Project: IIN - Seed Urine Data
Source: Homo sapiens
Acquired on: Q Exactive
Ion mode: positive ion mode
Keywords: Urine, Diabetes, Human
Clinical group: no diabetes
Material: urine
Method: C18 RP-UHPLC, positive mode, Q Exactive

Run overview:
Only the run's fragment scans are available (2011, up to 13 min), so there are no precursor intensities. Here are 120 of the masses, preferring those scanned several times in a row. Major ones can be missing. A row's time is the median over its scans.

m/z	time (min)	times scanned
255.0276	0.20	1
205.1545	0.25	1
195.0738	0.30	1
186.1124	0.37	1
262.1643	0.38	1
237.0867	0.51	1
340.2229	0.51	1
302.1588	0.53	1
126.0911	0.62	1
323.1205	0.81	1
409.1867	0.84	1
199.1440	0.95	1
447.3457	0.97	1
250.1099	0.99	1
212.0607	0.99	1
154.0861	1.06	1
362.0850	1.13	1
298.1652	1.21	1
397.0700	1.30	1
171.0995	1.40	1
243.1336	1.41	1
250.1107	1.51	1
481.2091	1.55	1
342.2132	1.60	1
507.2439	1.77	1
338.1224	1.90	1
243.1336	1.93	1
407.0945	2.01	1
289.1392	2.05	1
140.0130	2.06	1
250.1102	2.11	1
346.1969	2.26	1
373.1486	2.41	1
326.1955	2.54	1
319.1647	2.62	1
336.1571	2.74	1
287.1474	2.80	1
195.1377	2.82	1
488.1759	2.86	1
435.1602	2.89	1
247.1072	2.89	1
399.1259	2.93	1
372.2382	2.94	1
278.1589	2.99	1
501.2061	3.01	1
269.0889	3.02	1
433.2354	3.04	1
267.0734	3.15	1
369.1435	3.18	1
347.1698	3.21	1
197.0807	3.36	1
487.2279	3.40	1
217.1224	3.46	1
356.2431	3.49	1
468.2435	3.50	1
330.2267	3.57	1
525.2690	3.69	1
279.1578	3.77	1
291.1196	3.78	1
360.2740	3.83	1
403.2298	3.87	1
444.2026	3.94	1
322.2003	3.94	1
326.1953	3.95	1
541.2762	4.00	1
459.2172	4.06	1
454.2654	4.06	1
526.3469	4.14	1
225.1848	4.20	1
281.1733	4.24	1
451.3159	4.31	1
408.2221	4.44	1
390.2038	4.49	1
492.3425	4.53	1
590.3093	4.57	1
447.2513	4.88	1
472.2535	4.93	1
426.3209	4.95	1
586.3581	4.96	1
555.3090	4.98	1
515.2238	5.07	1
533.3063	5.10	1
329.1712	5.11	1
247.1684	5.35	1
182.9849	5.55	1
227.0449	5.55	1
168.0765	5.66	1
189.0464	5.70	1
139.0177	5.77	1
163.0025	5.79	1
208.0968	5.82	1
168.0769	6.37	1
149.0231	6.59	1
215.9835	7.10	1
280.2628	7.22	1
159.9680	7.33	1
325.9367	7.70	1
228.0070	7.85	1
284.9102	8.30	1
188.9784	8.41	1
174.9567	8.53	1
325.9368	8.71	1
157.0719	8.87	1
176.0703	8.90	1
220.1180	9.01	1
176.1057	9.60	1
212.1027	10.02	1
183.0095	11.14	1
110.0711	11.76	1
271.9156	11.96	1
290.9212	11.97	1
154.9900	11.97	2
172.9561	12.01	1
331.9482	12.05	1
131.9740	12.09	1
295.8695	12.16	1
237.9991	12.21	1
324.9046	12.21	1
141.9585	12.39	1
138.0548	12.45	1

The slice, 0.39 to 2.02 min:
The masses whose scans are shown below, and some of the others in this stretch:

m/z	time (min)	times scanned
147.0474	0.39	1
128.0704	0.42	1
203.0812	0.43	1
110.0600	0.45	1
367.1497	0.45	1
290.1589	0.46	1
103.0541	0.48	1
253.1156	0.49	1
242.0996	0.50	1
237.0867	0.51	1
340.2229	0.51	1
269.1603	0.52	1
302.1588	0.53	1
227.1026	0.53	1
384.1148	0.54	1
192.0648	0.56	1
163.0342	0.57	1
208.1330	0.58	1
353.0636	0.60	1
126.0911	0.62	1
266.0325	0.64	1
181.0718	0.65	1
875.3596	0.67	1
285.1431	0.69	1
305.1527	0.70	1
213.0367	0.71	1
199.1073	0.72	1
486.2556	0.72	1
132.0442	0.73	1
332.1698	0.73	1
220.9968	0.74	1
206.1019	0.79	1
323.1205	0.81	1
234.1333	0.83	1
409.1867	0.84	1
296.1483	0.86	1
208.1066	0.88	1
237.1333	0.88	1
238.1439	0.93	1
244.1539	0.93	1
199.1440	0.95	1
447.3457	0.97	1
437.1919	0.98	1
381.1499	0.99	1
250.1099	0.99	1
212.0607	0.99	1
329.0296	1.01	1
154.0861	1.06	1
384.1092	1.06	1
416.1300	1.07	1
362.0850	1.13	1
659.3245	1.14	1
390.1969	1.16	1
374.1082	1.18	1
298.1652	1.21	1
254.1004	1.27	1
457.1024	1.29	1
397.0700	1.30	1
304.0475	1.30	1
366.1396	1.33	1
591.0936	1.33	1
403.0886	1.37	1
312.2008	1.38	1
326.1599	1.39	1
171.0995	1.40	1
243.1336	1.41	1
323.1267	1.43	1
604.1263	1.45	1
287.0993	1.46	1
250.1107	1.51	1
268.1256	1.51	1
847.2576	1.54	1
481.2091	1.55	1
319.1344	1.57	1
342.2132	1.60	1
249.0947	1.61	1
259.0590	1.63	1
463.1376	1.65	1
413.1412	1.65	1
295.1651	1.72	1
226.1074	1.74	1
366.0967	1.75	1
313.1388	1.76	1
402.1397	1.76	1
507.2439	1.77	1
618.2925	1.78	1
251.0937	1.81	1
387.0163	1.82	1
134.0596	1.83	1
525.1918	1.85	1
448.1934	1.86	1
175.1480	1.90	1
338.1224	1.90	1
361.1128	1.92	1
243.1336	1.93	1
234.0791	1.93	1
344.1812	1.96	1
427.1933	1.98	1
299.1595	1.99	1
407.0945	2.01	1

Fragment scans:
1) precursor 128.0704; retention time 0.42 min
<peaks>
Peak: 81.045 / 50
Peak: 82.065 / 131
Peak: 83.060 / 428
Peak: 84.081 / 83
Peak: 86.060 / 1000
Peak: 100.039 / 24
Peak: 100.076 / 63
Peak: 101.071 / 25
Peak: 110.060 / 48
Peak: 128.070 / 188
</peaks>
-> C6H10NO2+; most likely C6H9NO2 as [M+H]+. No structure assigned.
Peaks: m/z 128.070 C6H10NO2+ precursor; m/z 110.060 C6H8NO+ loss of H2O; m/z 100.076 C5H10NO+ loss of CO; m/z 86.060 C4H8NO+ loss of C2H2O; m/z 84.081 C5H10N+ loss of CO2; m/z 82.065 C5H8N+ loss of CH2O2

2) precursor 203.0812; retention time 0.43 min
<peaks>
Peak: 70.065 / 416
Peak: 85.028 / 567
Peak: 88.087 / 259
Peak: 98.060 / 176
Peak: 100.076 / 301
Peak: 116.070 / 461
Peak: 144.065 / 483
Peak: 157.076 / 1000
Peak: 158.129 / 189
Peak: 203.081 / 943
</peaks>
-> Ion formula C11H11N2O2+; adduct and structure open.

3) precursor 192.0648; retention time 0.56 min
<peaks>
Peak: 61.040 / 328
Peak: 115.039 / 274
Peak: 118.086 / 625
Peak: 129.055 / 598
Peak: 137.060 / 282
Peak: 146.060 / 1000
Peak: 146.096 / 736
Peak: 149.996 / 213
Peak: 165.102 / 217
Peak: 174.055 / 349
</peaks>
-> Tentative composition C10H10NO3+. May be an in-source fragment.

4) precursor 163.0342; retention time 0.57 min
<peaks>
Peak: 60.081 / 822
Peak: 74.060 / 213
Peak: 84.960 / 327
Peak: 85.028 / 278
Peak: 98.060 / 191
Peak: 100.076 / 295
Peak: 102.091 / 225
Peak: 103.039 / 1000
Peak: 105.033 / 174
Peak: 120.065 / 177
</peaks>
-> By mass alone: 85.028 C4H5O2+.

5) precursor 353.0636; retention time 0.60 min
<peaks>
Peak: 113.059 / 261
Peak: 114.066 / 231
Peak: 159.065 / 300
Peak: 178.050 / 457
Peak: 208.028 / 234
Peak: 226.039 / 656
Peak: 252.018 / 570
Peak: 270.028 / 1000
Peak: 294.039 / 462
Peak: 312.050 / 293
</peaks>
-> Tentative composition C14H18KO8+. This ion alone may not settle the call.
Peaks: m/z 270.028 C13H11KO4+•; m/z 252.018 C13H9KO3+•; m/z 226.039 C12H11KO2+•; m/z 208.028 C12H9KO+•; m/z 159.065 C7H11O4+; m/z 113.059 C6H9O2+

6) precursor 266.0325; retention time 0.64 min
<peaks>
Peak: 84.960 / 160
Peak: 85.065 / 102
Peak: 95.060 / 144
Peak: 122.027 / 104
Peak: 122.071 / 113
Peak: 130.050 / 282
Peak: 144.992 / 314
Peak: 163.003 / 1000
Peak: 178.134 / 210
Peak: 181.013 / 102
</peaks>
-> Tentative composition C8H12NO7S+.
Peaks: m/z 181.013 C8H5O5+; m/z 130.050 C5H8NO3+; m/z 122.027 C3H8NO2S+; m/z 85.065 C5H9O+

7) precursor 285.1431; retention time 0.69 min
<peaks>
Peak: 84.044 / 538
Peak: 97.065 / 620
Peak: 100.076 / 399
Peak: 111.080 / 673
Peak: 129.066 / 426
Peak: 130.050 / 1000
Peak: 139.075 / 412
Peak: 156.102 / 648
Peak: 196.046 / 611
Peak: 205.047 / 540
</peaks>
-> Tentative composition C13H21N2O5+.
Peaks: m/z 156.102 C8H14NO2+; m/z 139.075 C8H11O2+; m/z 130.050 C5H8NO3+; m/z 129.066 C5H9N2O2+; m/z 111.080 C7H11O+; m/z 100.076 C5H10NO+; m/z 97.065 C6H9O+; m/z 84.044 C4H6NO+

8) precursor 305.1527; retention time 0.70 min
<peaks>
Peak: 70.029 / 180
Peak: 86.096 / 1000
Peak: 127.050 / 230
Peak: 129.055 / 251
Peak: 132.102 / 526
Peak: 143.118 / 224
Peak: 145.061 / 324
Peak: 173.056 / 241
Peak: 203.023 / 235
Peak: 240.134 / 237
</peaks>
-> Formula candidates: C13H25N2O4S+, score 0.19. By mass alone: 173.056 C6H9N2O4+, 145.061 C5H9N2O3+, 143.118 C7H15N2O+, 132.102 C6H14NO2+, 129.055 C6H9O3+, 127.050 C5H7N2O2+, 86.096 C5H12N+, 70.029 C3H4NO+.

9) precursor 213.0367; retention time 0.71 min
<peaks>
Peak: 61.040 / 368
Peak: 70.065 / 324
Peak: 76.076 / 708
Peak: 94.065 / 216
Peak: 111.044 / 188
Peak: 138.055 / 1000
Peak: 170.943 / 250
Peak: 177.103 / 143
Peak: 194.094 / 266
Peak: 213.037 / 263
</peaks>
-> By mass alone: 111.044 C6H7O2+.

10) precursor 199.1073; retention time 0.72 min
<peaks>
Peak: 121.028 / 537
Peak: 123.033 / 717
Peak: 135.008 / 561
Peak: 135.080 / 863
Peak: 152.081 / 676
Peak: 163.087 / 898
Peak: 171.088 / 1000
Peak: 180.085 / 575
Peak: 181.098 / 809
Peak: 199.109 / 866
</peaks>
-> Tentative composition C9H15N2O3+. This scan alone may not settle the call.

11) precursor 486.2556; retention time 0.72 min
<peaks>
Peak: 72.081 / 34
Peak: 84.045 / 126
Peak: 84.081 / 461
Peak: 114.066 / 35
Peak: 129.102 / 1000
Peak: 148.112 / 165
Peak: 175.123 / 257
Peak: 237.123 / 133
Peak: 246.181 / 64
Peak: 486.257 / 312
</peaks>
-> C21H36N5O8+; most likely C21H37N5O9 as [M+H-H2O]+. No structure assigned. This scan alone may not settle the call.
Possible structures for C21H37N5O9 [M+H-H2O]+ (probability): CC(C)C(NC(=O)C(CCCCN)NC(=O)C(CCC(=O)O)NC(=O)C(N)CCC(=O)O)C(=O)O (in silico) (11%); not listed (89%)
Peaks: m/z 486.257 C21H36N5O8+ precursor; m/z 246.181 C11H24N3O3+; m/z 237.123 C12H17N2O3+; m/z 175.123 C11H15N2+; m/z 148.112 C10H14N+; m/z 129.102 C6H13N2O+; m/z 84.081 C5H10N+; m/z 84.045 C4H6NO+

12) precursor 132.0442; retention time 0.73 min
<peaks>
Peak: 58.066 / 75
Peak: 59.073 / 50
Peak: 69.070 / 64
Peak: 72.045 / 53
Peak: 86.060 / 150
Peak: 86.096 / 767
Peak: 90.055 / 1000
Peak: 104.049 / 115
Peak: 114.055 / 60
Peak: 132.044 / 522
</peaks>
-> Ion formula C8H6NO+; adduct and structure open. This ion alone may not settle the call. Some main peaks are unassigned, so the spectrum may be mixed.

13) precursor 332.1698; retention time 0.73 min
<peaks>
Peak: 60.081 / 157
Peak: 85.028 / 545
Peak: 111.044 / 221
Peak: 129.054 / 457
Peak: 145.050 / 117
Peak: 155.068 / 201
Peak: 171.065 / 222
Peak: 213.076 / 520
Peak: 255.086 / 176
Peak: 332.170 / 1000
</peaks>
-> Probably CAR 8:2;O3, C15H25NO7, as [M+H]+.
Peaks: m/z 332.170 C15H26NO7+ precursor; m/z 255.086 C12H15O6+; m/z 213.076 C10H13O5+; m/z 171.065 C8H11O4+; m/z 145.050 C6H9O4+; m/z 129.054 C6H9O3+; m/z 111.044 C6H7O2+; m/z 85.028 C4H5O2+; m/z 60.081 C3H10N+

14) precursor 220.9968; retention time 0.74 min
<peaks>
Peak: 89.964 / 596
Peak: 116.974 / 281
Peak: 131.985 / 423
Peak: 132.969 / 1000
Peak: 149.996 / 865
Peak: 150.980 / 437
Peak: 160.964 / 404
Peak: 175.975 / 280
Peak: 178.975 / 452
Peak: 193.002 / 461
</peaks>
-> Likely inorganic or metal-containing ion.

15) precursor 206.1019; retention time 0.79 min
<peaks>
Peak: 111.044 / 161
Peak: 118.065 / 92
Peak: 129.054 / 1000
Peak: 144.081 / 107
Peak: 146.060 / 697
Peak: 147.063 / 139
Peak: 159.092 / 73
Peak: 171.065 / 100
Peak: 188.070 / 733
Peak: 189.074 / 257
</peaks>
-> Ion formula C8H16NO5+; adduct and structure open. This scan alone may not settle the call. Some main peaks are unassigned, so the spectrum may be mixed.

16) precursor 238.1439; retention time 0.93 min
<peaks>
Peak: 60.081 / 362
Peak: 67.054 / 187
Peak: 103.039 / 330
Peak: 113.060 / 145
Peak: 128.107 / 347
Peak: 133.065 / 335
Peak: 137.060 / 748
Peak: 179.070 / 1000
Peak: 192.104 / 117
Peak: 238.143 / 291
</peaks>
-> Tentative composition C13H20NO3+.
Peaks: m/z 238.143 C13H20NO3+ precursor; m/z 179.070 C10H11O3+ loss of C3H9N; m/z 137.060 C8H9O2+; m/z 133.065 C9H9O+; m/z 128.107 C7H14NO+; m/z 113.060 C6H9O2+; m/z 103.039 C4H7O3+; m/z 67.054 C5H7+; m/z 60.081 C3H10N+

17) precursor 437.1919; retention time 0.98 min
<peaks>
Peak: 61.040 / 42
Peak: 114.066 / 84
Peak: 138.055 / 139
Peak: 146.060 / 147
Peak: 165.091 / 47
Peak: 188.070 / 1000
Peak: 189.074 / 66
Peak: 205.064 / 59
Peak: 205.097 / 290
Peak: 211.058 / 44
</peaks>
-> Formula candidates: C22H25N6O4+, score 0.14. By mass alone: 114.066 C4H8N3O+.

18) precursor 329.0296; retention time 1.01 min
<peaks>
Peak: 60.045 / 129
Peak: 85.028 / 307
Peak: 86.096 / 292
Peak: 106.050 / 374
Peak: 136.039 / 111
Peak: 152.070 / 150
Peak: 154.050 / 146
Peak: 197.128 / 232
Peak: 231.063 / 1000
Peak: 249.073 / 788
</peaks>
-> Precursor loses SO3 to 249.073. By mass alone: 154.050 C7H8NO3+, 106.050 C3H8NO3+, 86.096 C5H12N+, 85.028 C4H5O2+, 60.045 C2H6NO+.

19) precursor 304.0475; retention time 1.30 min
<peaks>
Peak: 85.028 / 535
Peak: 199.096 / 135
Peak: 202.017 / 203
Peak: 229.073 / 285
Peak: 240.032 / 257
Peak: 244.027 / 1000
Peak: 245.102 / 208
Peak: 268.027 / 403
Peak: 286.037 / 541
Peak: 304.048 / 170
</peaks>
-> C11H14NO7S+; most likely C11H13NO7S as [M+H]+. No structure assigned.
Peaks: m/z 304.048 C11H14NO7S+ precursor; m/z 286.037 C11H12NO6S+ loss of H2O; m/z 268.027 C11H10NO5S+ loss of 2 H2O; m/z 244.027 C9H10NO5S+ loss of C2H4O2; m/z 240.032 C10H10NO4S+ loss of CH2O2 + H2O; m/z 202.017 C7H8NO4S+; m/z 85.028 C4H5O2+

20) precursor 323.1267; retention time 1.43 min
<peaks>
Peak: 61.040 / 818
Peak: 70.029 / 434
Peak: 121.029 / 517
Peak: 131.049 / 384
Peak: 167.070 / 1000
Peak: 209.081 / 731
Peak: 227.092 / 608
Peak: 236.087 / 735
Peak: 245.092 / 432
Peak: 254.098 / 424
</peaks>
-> By mass alone: 70.029 C3H4NO+.

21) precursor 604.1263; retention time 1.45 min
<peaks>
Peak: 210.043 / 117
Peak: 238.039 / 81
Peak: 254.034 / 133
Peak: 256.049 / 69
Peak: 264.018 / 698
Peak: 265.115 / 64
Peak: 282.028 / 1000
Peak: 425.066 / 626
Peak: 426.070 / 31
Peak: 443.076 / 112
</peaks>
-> Formula candidates: C20H31NO18P+, score 0.09.

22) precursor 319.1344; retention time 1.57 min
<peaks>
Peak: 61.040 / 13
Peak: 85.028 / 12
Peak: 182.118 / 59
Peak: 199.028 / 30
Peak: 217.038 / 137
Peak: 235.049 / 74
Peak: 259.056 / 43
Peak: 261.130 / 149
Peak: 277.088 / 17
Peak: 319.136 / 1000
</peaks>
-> Precursor loses C3H6 to 277.088. By mass alone: 85.028 C4H5O2+.

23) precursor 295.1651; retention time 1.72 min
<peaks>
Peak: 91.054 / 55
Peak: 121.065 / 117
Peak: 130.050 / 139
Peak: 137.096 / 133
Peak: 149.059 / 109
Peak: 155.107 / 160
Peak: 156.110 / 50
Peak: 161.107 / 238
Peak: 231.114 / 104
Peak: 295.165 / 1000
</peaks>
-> Ion formula C15H23N2O4+; adduct and structure open.
Peaks: m/z 295.165 C15H23N2O4+ precursor; m/z 231.114 C13H15N2O2+; m/z 161.107 C10H13N2+; m/z 155.107 C9H15O2+; m/z 149.059 C9H9O2+; m/z 137.096 C9H13O+; m/z 130.050 C5H8NO3+; m/z 121.065 C8H9O+; m/z 91.054 C7H7+

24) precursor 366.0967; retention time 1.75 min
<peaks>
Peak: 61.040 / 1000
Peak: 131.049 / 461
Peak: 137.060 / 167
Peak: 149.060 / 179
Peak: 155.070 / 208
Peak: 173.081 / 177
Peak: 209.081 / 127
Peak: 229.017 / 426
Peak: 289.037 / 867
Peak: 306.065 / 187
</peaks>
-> By mass alone: 155.070 C8H11O3+.

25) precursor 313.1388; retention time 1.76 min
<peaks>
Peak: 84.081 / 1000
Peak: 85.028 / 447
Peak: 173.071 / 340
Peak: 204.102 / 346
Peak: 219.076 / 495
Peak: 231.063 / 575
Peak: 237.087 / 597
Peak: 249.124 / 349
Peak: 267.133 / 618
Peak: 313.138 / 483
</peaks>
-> C14H21N2O6+; most likely C14H20N2O6 as [M+H]+. No structure assigned.
Peaks: m/z 313.138 C14H21N2O6+ precursor; m/z 267.133 C13H19N2O4+ loss of CH2O2; m/z 249.124 C13H17N2O3+ loss of CH2O2 + H2O; m/z 237.087 C11H13N2O4+ loss of C3H8O2; m/z 219.076 C11H11N2O3+; m/z 204.102 C12H14NO2+; m/z 85.028 C4H5O2+; m/z 84.081 C5H10N+

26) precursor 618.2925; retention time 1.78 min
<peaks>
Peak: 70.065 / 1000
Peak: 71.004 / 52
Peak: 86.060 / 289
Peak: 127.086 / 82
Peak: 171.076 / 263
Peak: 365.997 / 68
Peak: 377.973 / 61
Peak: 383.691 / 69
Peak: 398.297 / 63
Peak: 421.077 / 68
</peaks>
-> By mass alone: 171.076 C7H11N2O3+, 86.060 C4H8NO+, 70.065 C4H8N+.

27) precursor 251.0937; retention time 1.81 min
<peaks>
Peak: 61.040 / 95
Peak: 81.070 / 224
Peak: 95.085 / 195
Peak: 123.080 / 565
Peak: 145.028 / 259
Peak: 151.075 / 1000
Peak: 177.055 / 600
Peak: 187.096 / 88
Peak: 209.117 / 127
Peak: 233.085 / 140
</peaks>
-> Precursor loses H2O to 233.085. By mass alone: 123.080 C8H11O+, 95.085 C7H11+, 81.070 C6H9+.

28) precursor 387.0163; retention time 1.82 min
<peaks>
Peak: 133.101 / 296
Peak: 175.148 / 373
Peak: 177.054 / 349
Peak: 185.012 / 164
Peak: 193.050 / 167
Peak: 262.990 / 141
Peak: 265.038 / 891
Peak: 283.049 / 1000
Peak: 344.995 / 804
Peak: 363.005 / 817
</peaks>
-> By mass alone: 133.101 C10H13+.

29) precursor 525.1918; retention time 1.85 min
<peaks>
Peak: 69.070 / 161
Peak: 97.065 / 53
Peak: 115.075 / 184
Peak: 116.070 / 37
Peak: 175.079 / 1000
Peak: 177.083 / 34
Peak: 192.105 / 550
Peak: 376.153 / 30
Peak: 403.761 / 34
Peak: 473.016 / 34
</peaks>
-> By mass alone: 115.075 C6H11O2+, 97.065 C6H9O+, 69.070 C5H9+.

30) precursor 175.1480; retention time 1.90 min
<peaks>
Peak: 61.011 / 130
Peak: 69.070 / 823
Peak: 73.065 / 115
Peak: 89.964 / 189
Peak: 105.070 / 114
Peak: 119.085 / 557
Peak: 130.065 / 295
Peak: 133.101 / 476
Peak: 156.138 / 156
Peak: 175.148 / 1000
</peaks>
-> Ion formula C13H19+; adduct and structure open.
Peaks: m/z 175.148 C13H19+ precursor; m/z 133.101 C10H13+ loss of C3H6; m/z 119.085 C9H11+ loss of C4H8; m/z 105.070 C8H9+ loss of C5H10; m/z 69.070 C5H9+

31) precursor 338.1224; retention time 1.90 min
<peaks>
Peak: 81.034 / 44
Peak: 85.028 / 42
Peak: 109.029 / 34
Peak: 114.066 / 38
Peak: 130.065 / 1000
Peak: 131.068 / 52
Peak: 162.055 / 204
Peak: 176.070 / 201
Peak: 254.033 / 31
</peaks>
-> Tentatively 1-DL-(Indole-3-acetyl)-myo-inositol, O=C(Cc1c[nH]c2ccccc12)OC1C(O)C(O)C(O)C(O)C1O or a related isomer (C16H19NO7, [M+H]+). Class: Indoles and derivatives.
Possible structures for C16H19NO7 [M+H]+ (probability): 1-DL-(Indole-3-acetyl)-myo-inositol, O=C(Cc1c[nH]c2ccccc12)OC1C(O)C(O)C(O)C(O)C1O (26%); Iaa-glucose, O=C(Cc1c[nH]c2ccccc12)OC1OC(CO)C(O)C(O)C1O (15%); not listed (59%)
Peaks: m/z 176.070 C10H10NO2+; m/z 162.055 C9H8NO2+; m/z 130.065 C9H8N+; m/z 85.028 C4H5O2+; m/z 81.034 C5H5O+

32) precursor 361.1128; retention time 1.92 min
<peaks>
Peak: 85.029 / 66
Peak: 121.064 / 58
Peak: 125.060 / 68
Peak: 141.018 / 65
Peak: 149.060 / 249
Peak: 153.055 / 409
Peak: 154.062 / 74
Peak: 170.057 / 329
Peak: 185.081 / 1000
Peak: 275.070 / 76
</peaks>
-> C15H21O10+; most likely C15H20O10 as [M+H]+. No structure assigned. Class: Organooxygen compounds.
Peaks: m/z 185.081 C9H13O4+; m/z 170.057 C8H10O4+•; m/z 153.055 C8H9O3+; m/z 149.060 C9H9O2+; m/z 141.018 C6H5O4+; m/z 125.060 C7H9O2+; m/z 121.064 C8H9O+; m/z 85.029 C4H5O2+

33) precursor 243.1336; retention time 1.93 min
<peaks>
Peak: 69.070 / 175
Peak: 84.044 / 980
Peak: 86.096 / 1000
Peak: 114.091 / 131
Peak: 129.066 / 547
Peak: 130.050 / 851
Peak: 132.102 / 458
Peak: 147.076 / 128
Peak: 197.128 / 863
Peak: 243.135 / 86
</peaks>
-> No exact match. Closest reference: a known compound, CCCCCC(=O)NC(CCC(N)=O)C(=O)O ([M+H]+ 245.1496), shifted by -2.0157 (-H2). So [M+H]+ of C11H18N2O4. The link is tentative.
Peaks: m/z 243.135 C11H19N2O4+ precursor; m/z 197.128 C10H17N2O2+ loss of CH2O2; m/z 147.076 C5H11N2O3+ loss of C6H8O; m/z 132.102 C6H14NO2+; m/z 130.050 C5H8NO3+; m/z 129.066 C5H9N2O2+; m/z 114.091 C6H12NO+; m/z 86.096 C5H12N+; m/z 84.044 C4H6NO+; m/z 69.070 C5H9+

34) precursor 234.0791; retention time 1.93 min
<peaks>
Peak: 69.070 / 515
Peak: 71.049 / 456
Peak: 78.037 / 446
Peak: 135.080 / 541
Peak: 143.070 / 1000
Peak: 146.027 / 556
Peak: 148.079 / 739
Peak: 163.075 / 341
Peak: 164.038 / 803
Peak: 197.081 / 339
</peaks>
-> C9H16NO4S+; most likely C9H15NO4S as [M+H]+. No structure assigned.
Possible structures for C9H15NO4S [M+H]+ (probability): CC(C)C(=O)NCCSC(=O)CC(=O)O (22%); not listed (78%)
Peaks: m/z 164.038 C5H10NO3S+ loss of C4H6O; m/z 148.079 C6H14NOS+ loss of C3H2O3; m/z 146.027 C5H8NO2S+ loss of C4H8O2; m/z 143.070 C7H11O3+ loss of C2H5NOS; m/z 135.080 C9H11O+; m/z 78.037 C2H8NS+; m/z 71.049 C4H7O+; m/z 69.070 C5H9+

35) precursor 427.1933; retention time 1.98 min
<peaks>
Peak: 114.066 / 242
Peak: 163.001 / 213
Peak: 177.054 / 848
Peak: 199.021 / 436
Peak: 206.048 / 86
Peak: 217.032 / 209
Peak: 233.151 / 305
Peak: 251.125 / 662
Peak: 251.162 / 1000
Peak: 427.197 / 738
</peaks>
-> Formula candidates: C17H27N6O7+, score 0.12. Precursor loses C6H8O6 to 251.162. By mass alone: 114.066 C4H8N3O+.

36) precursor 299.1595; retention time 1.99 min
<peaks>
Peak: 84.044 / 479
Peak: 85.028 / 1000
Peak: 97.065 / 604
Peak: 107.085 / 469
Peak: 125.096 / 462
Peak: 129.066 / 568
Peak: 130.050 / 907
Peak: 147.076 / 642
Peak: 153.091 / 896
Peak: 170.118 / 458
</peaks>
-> C14H23N2O5+; most likely C14H22N2O5 as [M+H]+. No structure assigned. Class: Carboxylic acids and derivatives.
Peaks: m/z 170.118 C9H16NO2+; m/z 153.091 C9H13O2+; m/z 147.076 C5H11N2O3+; m/z 130.050 C5H8NO3+; m/z 129.066 C5H9N2O2+; m/z 125.096 C8H13O+; m/z 107.085 C8H11+; m/z 97.065 C6H9O+; m/z 85.028 C4H5O2+; m/z 84.044 C4H6NO+

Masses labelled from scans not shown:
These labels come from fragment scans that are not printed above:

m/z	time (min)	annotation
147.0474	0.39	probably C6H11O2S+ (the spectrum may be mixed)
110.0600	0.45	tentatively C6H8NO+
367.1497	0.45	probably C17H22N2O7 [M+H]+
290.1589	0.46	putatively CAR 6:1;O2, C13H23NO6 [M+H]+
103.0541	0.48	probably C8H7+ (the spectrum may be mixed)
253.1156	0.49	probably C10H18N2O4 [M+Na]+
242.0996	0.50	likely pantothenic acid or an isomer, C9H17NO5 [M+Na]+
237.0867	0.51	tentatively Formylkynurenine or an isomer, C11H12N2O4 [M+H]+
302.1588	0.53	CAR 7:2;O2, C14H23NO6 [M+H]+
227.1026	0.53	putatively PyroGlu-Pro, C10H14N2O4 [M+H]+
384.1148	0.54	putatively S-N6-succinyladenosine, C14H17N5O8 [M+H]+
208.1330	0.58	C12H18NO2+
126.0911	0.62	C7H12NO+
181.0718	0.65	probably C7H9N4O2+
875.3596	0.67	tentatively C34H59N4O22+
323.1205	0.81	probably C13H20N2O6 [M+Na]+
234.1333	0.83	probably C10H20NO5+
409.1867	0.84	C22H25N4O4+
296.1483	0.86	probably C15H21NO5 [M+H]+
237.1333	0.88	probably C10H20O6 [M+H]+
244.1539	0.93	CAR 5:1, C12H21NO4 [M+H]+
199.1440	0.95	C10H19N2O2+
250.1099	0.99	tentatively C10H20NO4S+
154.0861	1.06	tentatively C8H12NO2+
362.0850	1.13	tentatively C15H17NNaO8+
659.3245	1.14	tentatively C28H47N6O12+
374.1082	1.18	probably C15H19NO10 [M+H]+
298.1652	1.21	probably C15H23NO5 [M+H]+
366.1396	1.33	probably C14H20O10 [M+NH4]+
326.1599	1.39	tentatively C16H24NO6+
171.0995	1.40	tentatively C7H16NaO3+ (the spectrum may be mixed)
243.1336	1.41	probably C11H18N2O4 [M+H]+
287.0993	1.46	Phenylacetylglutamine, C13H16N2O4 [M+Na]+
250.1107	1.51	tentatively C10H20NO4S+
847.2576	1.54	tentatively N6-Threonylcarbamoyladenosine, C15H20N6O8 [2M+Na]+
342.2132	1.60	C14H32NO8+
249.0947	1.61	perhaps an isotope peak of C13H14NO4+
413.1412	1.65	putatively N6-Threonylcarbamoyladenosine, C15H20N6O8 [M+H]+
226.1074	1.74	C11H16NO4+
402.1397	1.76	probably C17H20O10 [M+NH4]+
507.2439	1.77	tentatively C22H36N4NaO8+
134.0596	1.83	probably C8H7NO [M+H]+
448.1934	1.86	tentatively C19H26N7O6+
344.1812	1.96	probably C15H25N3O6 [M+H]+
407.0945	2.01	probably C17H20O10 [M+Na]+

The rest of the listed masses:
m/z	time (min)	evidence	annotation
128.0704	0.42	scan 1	probably C6H9NO2 [M+H]+
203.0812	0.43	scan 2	probably C11H11N2O2+
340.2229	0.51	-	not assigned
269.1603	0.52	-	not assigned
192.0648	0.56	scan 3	tentatively C10H10NO3+
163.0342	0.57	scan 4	not assigned
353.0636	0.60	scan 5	tentatively C14H18KO8+
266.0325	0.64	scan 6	tentatively C8H12NO7S+
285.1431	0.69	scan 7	tentatively C13H21N2O5+
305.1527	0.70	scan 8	not assigned
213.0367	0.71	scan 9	not assigned
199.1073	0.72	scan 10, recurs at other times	tentatively C9H15N2O3+ (perhaps background, or a peak's tail)
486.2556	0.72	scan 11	probably C21H37N5O9 [M+H-H2O]+
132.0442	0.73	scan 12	probably C8H6NO+ (the spectrum may be mixed)
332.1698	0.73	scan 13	likely CAR 8:2;O3, C15H25NO7 [M+H]+
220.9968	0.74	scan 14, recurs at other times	probably an inorganic or metal-containing ion (perhaps background, or a peak's tail)
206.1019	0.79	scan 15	probably C8H16NO5+ (the spectrum may be mixed)
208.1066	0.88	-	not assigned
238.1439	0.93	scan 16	tentatively C13H20NO3+
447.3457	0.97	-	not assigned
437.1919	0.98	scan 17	not assigned
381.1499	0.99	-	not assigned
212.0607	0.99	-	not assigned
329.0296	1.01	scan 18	not assigned
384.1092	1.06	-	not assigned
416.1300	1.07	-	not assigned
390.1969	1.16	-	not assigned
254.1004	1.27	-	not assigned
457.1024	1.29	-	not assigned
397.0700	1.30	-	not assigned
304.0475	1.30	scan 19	probably C11H13NO7S [M+H]+
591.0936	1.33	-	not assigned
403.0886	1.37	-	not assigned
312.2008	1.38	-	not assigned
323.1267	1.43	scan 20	not assigned
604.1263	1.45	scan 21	not assigned
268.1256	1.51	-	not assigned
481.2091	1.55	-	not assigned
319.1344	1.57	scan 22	not assigned
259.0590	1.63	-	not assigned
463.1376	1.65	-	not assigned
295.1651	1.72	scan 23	C15H23N2O4+
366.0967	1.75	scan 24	not assigned
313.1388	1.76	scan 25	probably C14H20N2O6 [M+H]+
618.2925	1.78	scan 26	not assigned
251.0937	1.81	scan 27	not assigned
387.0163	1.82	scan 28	not assigned
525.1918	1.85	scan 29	not assigned
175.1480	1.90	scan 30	C13H19+
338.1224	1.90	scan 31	tentatively 1-DL-(Indole-3-acetyl)-myo-inositol or an isomer, C16H19NO7 [M+H]+
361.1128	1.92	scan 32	probably C15H20O10 [M+H]+
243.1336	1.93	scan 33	probably C11H18N2O4 [M+H]+
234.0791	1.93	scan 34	probably C9H15NO4S [M+H]+
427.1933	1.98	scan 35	not assigned
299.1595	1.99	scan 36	probably C14H22N2O5 [M+H]+